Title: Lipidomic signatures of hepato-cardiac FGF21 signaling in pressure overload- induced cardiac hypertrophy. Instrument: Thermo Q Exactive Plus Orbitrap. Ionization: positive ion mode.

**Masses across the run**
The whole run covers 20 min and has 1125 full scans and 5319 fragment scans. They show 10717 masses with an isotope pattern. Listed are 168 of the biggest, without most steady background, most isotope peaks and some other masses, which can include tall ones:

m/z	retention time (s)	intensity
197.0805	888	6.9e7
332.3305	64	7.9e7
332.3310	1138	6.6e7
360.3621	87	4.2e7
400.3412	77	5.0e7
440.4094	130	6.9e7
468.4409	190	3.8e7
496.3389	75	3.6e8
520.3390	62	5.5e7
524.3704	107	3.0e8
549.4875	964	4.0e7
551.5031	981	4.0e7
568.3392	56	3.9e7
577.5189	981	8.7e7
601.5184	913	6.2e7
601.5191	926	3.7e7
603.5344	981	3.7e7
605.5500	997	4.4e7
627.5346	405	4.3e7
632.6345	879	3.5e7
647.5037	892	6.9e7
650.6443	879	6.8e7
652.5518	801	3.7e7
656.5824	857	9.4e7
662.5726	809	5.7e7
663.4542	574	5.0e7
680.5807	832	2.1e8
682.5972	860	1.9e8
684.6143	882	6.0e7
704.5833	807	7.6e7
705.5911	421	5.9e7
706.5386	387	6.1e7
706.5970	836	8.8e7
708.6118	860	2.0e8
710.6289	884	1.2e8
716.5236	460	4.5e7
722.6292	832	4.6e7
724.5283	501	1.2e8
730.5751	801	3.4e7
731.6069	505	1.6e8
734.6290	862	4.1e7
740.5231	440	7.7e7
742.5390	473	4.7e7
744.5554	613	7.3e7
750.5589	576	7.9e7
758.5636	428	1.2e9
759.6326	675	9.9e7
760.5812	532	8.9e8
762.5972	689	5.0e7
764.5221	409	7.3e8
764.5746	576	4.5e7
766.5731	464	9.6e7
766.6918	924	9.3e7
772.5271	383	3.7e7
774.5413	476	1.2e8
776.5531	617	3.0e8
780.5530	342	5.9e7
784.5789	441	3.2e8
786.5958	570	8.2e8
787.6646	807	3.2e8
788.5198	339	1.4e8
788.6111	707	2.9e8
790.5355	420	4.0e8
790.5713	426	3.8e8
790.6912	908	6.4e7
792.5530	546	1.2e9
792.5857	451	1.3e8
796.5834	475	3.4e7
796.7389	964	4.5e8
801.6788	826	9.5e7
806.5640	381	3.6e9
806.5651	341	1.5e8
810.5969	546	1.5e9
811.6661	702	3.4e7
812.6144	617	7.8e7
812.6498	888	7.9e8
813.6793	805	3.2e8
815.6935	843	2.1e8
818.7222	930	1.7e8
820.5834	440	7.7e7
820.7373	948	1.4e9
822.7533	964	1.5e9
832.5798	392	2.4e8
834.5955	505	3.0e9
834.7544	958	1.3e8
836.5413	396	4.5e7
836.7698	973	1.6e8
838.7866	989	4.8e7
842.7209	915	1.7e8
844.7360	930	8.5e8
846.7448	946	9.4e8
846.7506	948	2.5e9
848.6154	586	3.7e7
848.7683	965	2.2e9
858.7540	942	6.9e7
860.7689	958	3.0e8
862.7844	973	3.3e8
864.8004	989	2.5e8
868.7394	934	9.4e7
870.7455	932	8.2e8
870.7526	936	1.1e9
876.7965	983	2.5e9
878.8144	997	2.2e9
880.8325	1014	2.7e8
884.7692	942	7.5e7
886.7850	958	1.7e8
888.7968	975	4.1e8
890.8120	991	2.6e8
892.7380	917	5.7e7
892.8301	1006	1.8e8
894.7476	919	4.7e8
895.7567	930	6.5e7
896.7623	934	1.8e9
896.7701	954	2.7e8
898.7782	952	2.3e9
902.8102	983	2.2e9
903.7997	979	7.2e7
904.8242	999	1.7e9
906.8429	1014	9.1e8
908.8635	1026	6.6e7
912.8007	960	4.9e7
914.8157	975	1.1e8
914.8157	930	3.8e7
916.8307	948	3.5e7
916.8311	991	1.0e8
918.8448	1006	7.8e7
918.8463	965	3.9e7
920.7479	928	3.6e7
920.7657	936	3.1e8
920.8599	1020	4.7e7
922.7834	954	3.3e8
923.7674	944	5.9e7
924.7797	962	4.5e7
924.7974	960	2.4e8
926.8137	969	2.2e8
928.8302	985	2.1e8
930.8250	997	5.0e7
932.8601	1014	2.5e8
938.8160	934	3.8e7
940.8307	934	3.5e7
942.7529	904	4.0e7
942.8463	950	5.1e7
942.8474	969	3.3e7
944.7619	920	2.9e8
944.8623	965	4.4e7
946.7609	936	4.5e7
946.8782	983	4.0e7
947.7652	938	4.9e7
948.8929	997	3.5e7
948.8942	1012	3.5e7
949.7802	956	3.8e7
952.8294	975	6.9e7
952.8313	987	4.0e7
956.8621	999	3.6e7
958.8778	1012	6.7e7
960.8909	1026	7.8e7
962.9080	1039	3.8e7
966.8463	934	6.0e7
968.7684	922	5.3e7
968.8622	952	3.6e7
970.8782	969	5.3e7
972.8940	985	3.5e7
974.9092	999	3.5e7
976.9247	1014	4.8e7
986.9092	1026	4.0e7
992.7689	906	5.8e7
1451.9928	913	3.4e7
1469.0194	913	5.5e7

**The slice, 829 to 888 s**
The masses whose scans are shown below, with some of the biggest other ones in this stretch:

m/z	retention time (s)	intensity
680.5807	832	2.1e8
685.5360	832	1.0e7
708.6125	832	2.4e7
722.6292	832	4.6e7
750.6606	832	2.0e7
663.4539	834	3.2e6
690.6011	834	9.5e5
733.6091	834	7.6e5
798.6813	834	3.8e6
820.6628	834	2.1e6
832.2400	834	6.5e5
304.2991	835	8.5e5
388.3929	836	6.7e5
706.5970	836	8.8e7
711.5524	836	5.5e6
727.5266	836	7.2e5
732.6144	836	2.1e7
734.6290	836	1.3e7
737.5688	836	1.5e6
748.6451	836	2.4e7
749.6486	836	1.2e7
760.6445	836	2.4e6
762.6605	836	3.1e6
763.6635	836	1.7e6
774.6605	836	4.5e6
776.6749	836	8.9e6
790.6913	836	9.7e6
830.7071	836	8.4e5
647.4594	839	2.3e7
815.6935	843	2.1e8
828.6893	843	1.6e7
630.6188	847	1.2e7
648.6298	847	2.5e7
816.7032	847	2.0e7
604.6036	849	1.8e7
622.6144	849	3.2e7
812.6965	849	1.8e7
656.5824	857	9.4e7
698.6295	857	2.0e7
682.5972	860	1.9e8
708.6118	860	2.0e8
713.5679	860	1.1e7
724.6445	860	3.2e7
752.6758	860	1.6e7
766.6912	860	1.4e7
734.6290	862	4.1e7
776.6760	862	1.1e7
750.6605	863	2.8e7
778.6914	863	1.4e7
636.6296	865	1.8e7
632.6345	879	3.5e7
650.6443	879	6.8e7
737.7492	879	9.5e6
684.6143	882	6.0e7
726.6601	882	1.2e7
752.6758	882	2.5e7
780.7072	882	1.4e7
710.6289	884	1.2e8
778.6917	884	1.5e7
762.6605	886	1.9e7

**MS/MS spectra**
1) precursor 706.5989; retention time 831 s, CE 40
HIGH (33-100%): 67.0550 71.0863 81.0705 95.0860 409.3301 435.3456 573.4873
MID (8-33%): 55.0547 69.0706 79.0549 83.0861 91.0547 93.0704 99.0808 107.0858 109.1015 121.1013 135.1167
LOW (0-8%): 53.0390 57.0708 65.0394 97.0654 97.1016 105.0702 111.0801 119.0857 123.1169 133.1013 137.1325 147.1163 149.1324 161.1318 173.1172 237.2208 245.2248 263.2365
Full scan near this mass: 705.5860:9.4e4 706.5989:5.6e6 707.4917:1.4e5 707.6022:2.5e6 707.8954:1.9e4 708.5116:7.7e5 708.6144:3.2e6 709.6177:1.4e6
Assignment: Lipid: TG 40:3 (C43H76O6, [M+NH4]+). Sum composition; the individual chains are not resolved.
Assigned peaks: m/z 573.4873 C37H65O4+ | m/z 409.3301 C25H45O4+ | m/z 263.2365 C18H31O+ | m/z 237.2208 C16H29O+ | m/z 135.1167 C10H15+ | m/z 123.1169 C9H15+ | m/z 121.1013 C9H13+ | m/z 109.1015 C8H13+ | m/z 107.0858 C8H11+ | m/z 105.0702 C8H9+ | m/z 99.0808 C6H11O+ | m/z 97.1016 C7H13+ | m/z 95.0860 C7H11+ | m/z 93.0704 C7H9+ | m/z 91.0547 C7H7+ | m/z 83.0861 C6H11+ | m/z 81.0705 C6H9+ | m/z 79.0549 C6H7+ | m/z 71.0863 C5H11+ | m/z 69.0706 C5H9+ | m/z 67.0550 C5H7+ | m/z 57.0708 C4H9+ | m/z 55.0547 C4H7+

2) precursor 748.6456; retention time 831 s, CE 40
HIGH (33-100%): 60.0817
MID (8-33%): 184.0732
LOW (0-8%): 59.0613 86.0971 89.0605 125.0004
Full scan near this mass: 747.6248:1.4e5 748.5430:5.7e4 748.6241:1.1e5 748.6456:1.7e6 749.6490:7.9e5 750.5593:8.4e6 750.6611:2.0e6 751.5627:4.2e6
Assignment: Best ion formula, uncertain: C46H86NO6+. Another ion of the same compound would help confirm this. Confidence 0.54.
Assigned peaks: m/z 86.0971 C5H12N+ | m/z 60.0817 C3H10N+

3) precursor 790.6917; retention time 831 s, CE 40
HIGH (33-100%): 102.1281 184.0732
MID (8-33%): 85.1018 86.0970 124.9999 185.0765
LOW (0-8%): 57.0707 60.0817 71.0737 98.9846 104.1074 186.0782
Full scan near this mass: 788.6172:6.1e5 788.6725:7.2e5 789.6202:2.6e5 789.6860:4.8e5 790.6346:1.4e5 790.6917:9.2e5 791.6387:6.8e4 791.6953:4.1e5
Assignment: Small ions: 102.1281 C6H16N+, 86.0970 C5H12N+, 85.1018 C6H13+, 60.0817 C3H10N+.

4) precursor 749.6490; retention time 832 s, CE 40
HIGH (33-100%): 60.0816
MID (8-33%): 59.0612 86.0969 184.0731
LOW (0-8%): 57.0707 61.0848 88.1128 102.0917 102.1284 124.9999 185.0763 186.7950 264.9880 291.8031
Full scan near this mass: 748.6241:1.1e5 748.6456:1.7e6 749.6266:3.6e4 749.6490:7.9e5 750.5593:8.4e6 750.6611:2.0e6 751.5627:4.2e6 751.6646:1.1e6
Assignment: Small ions: 86.0969 C5H12N+, 60.0816 C3H10N+, 59.0612 C2H7N2+.

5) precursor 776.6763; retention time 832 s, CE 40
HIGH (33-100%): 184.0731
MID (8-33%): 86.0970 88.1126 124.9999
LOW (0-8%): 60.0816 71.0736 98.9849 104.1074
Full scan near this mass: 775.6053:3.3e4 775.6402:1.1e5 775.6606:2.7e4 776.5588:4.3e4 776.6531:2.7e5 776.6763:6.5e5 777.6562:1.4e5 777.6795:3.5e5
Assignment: Small ions: 88.1126 C5H14N+, 86.0970 C5H12N+.

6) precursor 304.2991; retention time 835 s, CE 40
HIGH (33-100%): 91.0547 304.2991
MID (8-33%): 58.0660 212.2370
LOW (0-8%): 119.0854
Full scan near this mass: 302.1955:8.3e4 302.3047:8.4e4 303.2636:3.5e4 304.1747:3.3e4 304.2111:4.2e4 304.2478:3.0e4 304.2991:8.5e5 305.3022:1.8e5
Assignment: Ion formula C21H38N+; adduct and structure open. Confidence 1.00. Class: Benzene and substituted derivatives.
Assigned peaks: m/z 304.2991 C21H38N+ (precursor) | m/z 212.2370 C14H30N+ loss of C7H8 | m/z 119.0854 C9H11+ | m/z 91.0547 C7H7+ | m/z 58.0660 C3H8N+

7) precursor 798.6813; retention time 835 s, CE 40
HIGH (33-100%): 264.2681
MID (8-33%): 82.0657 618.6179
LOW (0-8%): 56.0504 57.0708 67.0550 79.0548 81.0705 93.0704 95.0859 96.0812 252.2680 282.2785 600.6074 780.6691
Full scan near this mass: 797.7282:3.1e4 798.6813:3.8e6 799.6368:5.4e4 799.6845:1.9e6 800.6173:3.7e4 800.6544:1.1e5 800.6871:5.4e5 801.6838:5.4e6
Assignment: Lipid: HexCer 18:1;O2/23:0 (C47H91NO8, [M+H]+). Double-bond positions are not determined.
Assigned peaks: m/z 780.6691 C47H90NO7+ loss of H2O | m/z 618.6179 C41H80NO2+ | m/z 600.6074 C41H78NO+ | m/z 282.2785 C18H36NO+ | m/z 264.2681 C18H34N+ | m/z 252.2680 C17H34N+ | m/z 82.0657 C5H8N+ | m/z 81.0705 C6H9+ | m/z 67.0550 C5H7+

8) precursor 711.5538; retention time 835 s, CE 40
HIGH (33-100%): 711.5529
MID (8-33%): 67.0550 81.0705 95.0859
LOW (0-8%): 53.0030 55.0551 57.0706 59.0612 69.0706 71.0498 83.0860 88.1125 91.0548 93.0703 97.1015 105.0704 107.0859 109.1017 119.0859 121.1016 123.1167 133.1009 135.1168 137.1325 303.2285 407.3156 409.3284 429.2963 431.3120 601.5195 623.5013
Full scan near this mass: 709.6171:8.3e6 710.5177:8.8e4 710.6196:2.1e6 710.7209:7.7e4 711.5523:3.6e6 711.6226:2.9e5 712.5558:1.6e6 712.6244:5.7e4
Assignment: Comes out with scan 1, and the two masses fit one molecule, C43H76O6, as [M+NH4]+ there and [M+Na]+ here. So this ion is probably C43H76NaO6+.
Assigned peaks: m/z 711.5529 C43H76NaO6+ (precursor) | m/z 623.5013 C39H68NaO4+ loss of C4H8O2 | m/z 431.3120 C25H44NaO4+ | m/z 429.2963 C25H42NaO4+ | m/z 409.3284 C23H46NaO4+ | m/z 303.2285 C18H32NaO2+ | m/z 137.1325 C10H17+ | m/z 135.1168 C10H15+ | m/z 133.1009 C10H13+ | m/z 123.1167 C9H15+ | m/z 121.1016 C9H13+ | m/z 119.0859 C9H11+ | m/z 109.1017 C8H13+ | m/z 107.0859 C8H11+ | m/z 105.0704 C8H9+ | m/z 97.1015 C7H13+ | m/z 95.0859 C7H11+ | m/z 93.0703 C7H9+ | m/z 91.0548 C7H7+ | m/z 83.0860 C6H11+ | m/z 81.0705 C6H9+ | m/z 71.0498 C4H7O+ | m/z 69.0706 C5H9+ | m/z 67.0550 C5H7+ | m/z 57.0706 C4H9+ | m/z 55.0551 C4H7+ | m/z 53.0030 C3HO+

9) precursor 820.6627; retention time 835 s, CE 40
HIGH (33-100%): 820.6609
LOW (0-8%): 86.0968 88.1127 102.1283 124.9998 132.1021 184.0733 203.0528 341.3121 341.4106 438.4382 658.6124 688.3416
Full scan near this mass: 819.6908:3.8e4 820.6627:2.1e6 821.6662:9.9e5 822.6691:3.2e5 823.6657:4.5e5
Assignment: Comes out with scan 7, and together they fit one molecule, C47H91NO8, as [M+H]+ there and [M+Na]+ here. Going by this scan only: Neutral losses: C6H10O5 to 658.6124. Small ions: 102.1283 C6H16N+, 88.1127 C5H14N+, 86.0968 C5H12N+.

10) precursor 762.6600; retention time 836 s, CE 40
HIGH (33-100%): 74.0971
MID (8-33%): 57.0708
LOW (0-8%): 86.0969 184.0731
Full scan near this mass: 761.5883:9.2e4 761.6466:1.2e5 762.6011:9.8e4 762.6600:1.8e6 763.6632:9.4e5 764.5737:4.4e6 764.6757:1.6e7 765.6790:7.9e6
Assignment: Best ion formula, uncertain: C47H88NO6+. The call may need more than this one scan. Confidence 0.67.
Assigned peaks: m/z 57.0708 C4H9+

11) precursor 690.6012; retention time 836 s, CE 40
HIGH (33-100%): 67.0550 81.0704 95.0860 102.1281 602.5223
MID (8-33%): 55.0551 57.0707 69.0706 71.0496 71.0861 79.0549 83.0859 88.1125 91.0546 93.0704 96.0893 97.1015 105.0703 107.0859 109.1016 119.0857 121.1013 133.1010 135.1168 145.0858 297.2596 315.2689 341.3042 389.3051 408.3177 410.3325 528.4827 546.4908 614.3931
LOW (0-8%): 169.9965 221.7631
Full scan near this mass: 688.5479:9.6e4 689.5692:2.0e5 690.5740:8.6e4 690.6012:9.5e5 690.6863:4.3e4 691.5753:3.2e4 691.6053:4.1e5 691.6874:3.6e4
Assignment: Best ion formula, uncertain: C43H80NO5+. This scan alone may not settle the call. Confidence 0.72.
Assigned peaks: m/z 546.4908 C35H64NO3+ | m/z 528.4827 C35H62NO2+ | m/z 389.3051 C25H41O3+ | m/z 341.3042 C21H41O3+ | m/z 315.2689 C22H35O+ | m/z 297.2596 C22H33+ | m/z 145.0858 C7H13O3+ | m/z 135.1168 C10H15+ | m/z 133.1010 C10H13+ | m/z 121.1013 C9H13+ | m/z 119.0857 C9H11+ | m/z 109.1016 C8H13+ | m/z 107.0859 C8H11+ | m/z 105.0703 C8H9+ | m/z 97.1015 C7H13+ | m/z 95.0860 C7H11+ | m/z 93.0704 C7H9+ | m/z 91.0546 C7H7+ | m/z 83.0859 C6H11+ | m/z 81.0704 C6H9+ | m/z 79.0549 C6H7+ | m/z 71.0861 C5H11+ | m/z 71.0496 C4H7O+ | m/z 69.0706 C5H9+ | m/z 67.0550 C5H7+ | m/z 57.0707 C4H9+ | m/z 55.0551 C4H7+

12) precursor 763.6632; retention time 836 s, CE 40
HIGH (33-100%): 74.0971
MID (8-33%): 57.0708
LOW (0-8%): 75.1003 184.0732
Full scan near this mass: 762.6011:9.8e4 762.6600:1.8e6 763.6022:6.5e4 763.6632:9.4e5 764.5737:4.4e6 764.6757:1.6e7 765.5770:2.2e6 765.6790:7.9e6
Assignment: Small ions: 74.0971 C4H12N+, 57.0708 C4H9+.

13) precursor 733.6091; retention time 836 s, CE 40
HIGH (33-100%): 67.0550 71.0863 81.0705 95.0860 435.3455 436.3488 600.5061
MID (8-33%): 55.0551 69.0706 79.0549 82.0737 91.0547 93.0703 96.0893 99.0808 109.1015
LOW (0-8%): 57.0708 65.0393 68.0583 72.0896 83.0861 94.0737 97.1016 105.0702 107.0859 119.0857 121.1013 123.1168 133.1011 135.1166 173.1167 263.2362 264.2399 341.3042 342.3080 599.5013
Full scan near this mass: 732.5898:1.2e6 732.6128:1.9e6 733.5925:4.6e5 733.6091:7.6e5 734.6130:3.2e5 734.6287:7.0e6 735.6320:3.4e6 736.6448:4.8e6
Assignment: Small ions: 133.1011 C10H13+, 123.1168 C9H15+, 121.1013 C9H13+, 119.0857 C9H11+, 109.1015 C8H13+, 107.0859 C8H11+, 105.0702 C8H9+, 95.0860 C7H11+, 93.0703 C7H9+, 91.0547 C7H7+, 83.0861 C6H11+, 81.0705 C6H9+, 79.0549 C6H7+, 71.0863 C5H11+, 69.0706 C5H9+, 67.0550 C5H7+, 57.0708 C4H9+, 55.0551 C4H7+.

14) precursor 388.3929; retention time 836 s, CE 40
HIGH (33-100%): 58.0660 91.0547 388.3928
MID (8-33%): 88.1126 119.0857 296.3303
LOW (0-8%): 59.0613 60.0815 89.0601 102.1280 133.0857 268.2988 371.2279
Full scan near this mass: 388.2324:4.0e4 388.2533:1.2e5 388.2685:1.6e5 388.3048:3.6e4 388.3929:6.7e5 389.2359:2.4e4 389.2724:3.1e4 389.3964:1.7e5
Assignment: [M]+ of C27H50N; probably N-Benzyldimethylstearyl ammonium, CCCCCCCCCCCCCCCCCC[N+](C)(C)Cc1ccccc1 or a near isomer. Confidence 0.80. Class: Benzene and substituted derivatives.
Assigned peaks: m/z 388.3928 C27H50N+ (precursor) | m/z 119.0857 C9H11+ | m/z 102.1280 C6H16N+ | m/z 91.0547 C7H7+ | m/z 88.1126 C5H14N+ | m/z 60.0815 C3H10N+ | m/z 58.0660 C3H8N+

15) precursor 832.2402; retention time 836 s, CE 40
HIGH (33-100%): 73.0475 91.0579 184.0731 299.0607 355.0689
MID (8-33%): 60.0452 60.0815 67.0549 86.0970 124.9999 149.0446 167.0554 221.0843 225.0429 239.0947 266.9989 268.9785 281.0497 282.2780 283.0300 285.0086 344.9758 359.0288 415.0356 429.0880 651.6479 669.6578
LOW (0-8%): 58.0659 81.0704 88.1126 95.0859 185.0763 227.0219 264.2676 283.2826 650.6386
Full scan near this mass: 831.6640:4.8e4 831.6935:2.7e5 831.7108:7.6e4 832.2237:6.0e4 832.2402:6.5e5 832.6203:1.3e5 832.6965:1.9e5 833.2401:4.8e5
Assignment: Small ions: 95.0859 C7H11+, 88.1126 C5H14N+, 86.0970 C5H12N+, 81.0704 C6H9+, 67.0549 C5H7+, 60.0815 C3H10N+, 60.0452 C2H6NO+, 58.0659 C3H8N+.

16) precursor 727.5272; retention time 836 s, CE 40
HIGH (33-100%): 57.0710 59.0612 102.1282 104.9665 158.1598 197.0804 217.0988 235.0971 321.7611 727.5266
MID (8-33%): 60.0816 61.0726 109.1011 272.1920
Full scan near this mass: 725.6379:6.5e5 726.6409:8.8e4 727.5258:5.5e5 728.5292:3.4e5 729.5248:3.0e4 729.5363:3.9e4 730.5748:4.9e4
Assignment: Elutes with scan 1, and together they fit one molecule, C43H76O6, as [M+NH4]+ there and [M+K]+ here. So this ion is probably C43H76KO6+.
Assigned peaks: m/z 727.5266 C43H76KO6+ (precursor) | m/z 235.0971 C13H15O4+ | m/z 217.0988 C12H18KO+ | m/z 197.0804 C10H13O4+ | m/z 109.1011 C8H13+ | m/z 57.0710 C4H9+

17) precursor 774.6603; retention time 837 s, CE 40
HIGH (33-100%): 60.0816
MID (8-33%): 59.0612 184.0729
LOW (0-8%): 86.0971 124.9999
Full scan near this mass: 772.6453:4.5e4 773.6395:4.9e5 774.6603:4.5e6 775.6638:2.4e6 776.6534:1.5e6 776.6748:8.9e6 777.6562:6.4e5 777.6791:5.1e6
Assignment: Best ion formula, uncertain: C48H88NO6+. Confidence 0.59.
Assigned peaks: m/z 60.0816 C3H10N+

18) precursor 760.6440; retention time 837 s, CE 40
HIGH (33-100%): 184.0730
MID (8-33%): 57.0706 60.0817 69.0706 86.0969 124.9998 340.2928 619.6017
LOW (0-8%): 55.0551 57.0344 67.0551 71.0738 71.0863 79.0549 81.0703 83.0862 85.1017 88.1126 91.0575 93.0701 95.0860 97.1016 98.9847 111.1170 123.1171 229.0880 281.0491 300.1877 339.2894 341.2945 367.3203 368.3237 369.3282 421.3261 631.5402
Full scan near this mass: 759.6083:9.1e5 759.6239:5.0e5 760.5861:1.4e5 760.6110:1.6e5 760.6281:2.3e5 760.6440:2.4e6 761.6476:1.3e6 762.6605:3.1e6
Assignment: Small ions: 97.1016 C7H13+, 95.0860 C7H11+, 88.1126 C5H14N+, 86.0969 C5H12N+, 83.0862 C6H11+, 81.0703 C6H9+, 71.0863 C5H11+, 69.0706 C5H9+, 67.0551 C5H7+, 60.0817 C3H10N+, 57.0706 C4H9+.

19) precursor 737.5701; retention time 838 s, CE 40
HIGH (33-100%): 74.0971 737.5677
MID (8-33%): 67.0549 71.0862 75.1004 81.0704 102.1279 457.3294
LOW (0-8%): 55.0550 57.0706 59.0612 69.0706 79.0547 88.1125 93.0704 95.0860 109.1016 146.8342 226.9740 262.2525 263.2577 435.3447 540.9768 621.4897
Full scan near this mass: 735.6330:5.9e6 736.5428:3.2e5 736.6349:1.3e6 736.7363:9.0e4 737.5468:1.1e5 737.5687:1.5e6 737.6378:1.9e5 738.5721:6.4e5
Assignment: Best ion formula, uncertain: C45H78NaO6+. Another ion of the same compound would help confirm this.

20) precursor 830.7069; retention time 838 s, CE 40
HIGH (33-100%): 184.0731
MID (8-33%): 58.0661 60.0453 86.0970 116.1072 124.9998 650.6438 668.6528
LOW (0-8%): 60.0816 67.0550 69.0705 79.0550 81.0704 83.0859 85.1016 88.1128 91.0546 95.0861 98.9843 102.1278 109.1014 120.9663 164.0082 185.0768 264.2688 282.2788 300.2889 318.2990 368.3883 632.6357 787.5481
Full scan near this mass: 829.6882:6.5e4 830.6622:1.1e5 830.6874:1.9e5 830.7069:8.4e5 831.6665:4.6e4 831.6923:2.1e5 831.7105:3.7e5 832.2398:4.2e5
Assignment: Neutral losses: C6H12O6 to 650.6438. Small ions: 86.0970 C5H12N+, 81.0704 C6H9+, 60.0816 C3H10N+, 60.0453 C2H6NO+, 58.0661 C3H8N+.

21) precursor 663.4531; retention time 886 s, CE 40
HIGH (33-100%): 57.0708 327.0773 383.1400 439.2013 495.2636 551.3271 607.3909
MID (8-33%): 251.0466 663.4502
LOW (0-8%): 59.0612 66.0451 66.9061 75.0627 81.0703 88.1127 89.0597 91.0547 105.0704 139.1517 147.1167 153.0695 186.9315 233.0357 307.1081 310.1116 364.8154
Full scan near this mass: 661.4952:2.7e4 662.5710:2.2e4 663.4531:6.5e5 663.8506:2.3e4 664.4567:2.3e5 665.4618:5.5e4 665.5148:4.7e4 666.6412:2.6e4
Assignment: Neutral losses: C4H8 to 607.3909. Small ions: 147.1167 C11H15+, 91.0547 C7H7+, 57.0708 C4H9+.

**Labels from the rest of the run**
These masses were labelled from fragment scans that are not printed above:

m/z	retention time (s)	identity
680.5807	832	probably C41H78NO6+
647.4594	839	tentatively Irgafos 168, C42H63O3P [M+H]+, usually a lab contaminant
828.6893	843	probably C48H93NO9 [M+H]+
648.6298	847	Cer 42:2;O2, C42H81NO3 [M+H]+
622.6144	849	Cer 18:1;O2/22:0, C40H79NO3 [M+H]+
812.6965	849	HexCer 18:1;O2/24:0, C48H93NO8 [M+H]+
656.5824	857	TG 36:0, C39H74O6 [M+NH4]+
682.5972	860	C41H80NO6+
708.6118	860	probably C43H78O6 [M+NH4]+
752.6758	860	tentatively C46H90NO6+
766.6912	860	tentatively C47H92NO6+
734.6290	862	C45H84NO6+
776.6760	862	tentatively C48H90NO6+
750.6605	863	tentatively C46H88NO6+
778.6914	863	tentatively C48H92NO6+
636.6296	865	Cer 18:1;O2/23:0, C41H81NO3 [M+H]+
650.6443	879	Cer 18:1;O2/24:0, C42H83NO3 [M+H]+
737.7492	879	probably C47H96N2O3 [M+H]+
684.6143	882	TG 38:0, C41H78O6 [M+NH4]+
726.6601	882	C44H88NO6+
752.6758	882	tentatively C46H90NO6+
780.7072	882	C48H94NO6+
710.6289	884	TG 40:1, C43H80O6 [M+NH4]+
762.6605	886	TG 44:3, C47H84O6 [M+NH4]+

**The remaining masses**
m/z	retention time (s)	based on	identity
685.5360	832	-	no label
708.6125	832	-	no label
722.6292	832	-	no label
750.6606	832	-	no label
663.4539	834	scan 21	no label
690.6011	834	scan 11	tentatively C43H80NO5+
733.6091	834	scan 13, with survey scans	probably an isotope peak of 732.6144
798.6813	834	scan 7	HexCer 18:1;O2/23:0, C47H91NO8 [M+H]+
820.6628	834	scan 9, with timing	probably [M+Na]+ of the molecule that gives 798.6813 (HexCer 18:1;O2/23:0)
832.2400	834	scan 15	no label
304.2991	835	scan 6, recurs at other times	C21H38N+ (perhaps background, or a peak's tail)
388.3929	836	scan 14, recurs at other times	likely N-Benzyldimethylstearyl ammonium or an isomer, C27H50N [M]+, usually a lab contaminant (perhaps background, or a peak's tail)
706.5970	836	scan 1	TG 40:3, C43H76O6 [M+NH4]+
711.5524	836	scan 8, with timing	probably [M+Na]+ of the molecule that gives 706.5970 (TG 40:3)
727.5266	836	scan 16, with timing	probably [M+K]+ of the molecule that gives 706.5970 (TG 40:3)
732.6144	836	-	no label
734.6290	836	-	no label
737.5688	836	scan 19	tentatively C45H78NaO6+
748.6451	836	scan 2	tentatively C46H86NO6+
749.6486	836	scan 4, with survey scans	probably an isotope peak of 748.6451
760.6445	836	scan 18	no label
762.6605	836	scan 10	tentatively C47H88NO6+
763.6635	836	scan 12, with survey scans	probably an isotope peak of 762.6605
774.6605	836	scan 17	tentatively C48H88NO6+
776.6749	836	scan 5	no label
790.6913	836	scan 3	no label
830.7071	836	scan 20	no label
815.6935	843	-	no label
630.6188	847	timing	probably [M+H-H2O]+ of the molecule that gives 648.6298 (Cer 42:2;O2)
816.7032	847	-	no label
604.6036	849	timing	probably [M+H-H2O]+ of the molecule that gives 622.6144 (Cer 18:1;O2/22:0)
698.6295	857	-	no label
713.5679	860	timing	probably [M+Na]+ of the molecule that gives 708.6118 (C43H78O6)
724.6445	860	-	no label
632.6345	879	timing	probably [M+H-H2O]+ of the molecule that gives 650.6443 (Cer 18:1;O2/24:0)
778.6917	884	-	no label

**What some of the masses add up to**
- At 834 s, 2 masses probably come from one molecule, HexCer 18:1;O2/23:0 (C47H91NO8): 798.6813 [M+H]+ and 820.6628 [M+Na]+.
- At 836 s, 3 masses probably come from one molecule, TG 40:3 (C43H76O6): 706.5970 [M+NH4]+, 711.5524 [M+Na]+ and 727.5266 [M+K]+.
- At 847 s, 2 masses probably come from one molecule, Cer 42:2;O2 (C42H81NO3): 648.6298 [M+H]+ and 630.6188 [M+H-H2O]+.
- At 849 s, 2 masses probably come from one molecule, Cer 18:1;O2/22:0 (C40H79NO3): 622.6144 [M+H]+ and 604.6036 [M+H-H2O]+.
- At 860 s, 2 masses probably come from one molecule, C43H78O6: 708.6118 [M+NH4]+ and 713.5679 [M+Na]+.
- At 879 s, 2 masses probably come from one molecule, Cer 18:1;O2/24:0 (C42H83NO3): 650.6443 [M+H]+ and 632.6345 [M+H-H2O]+.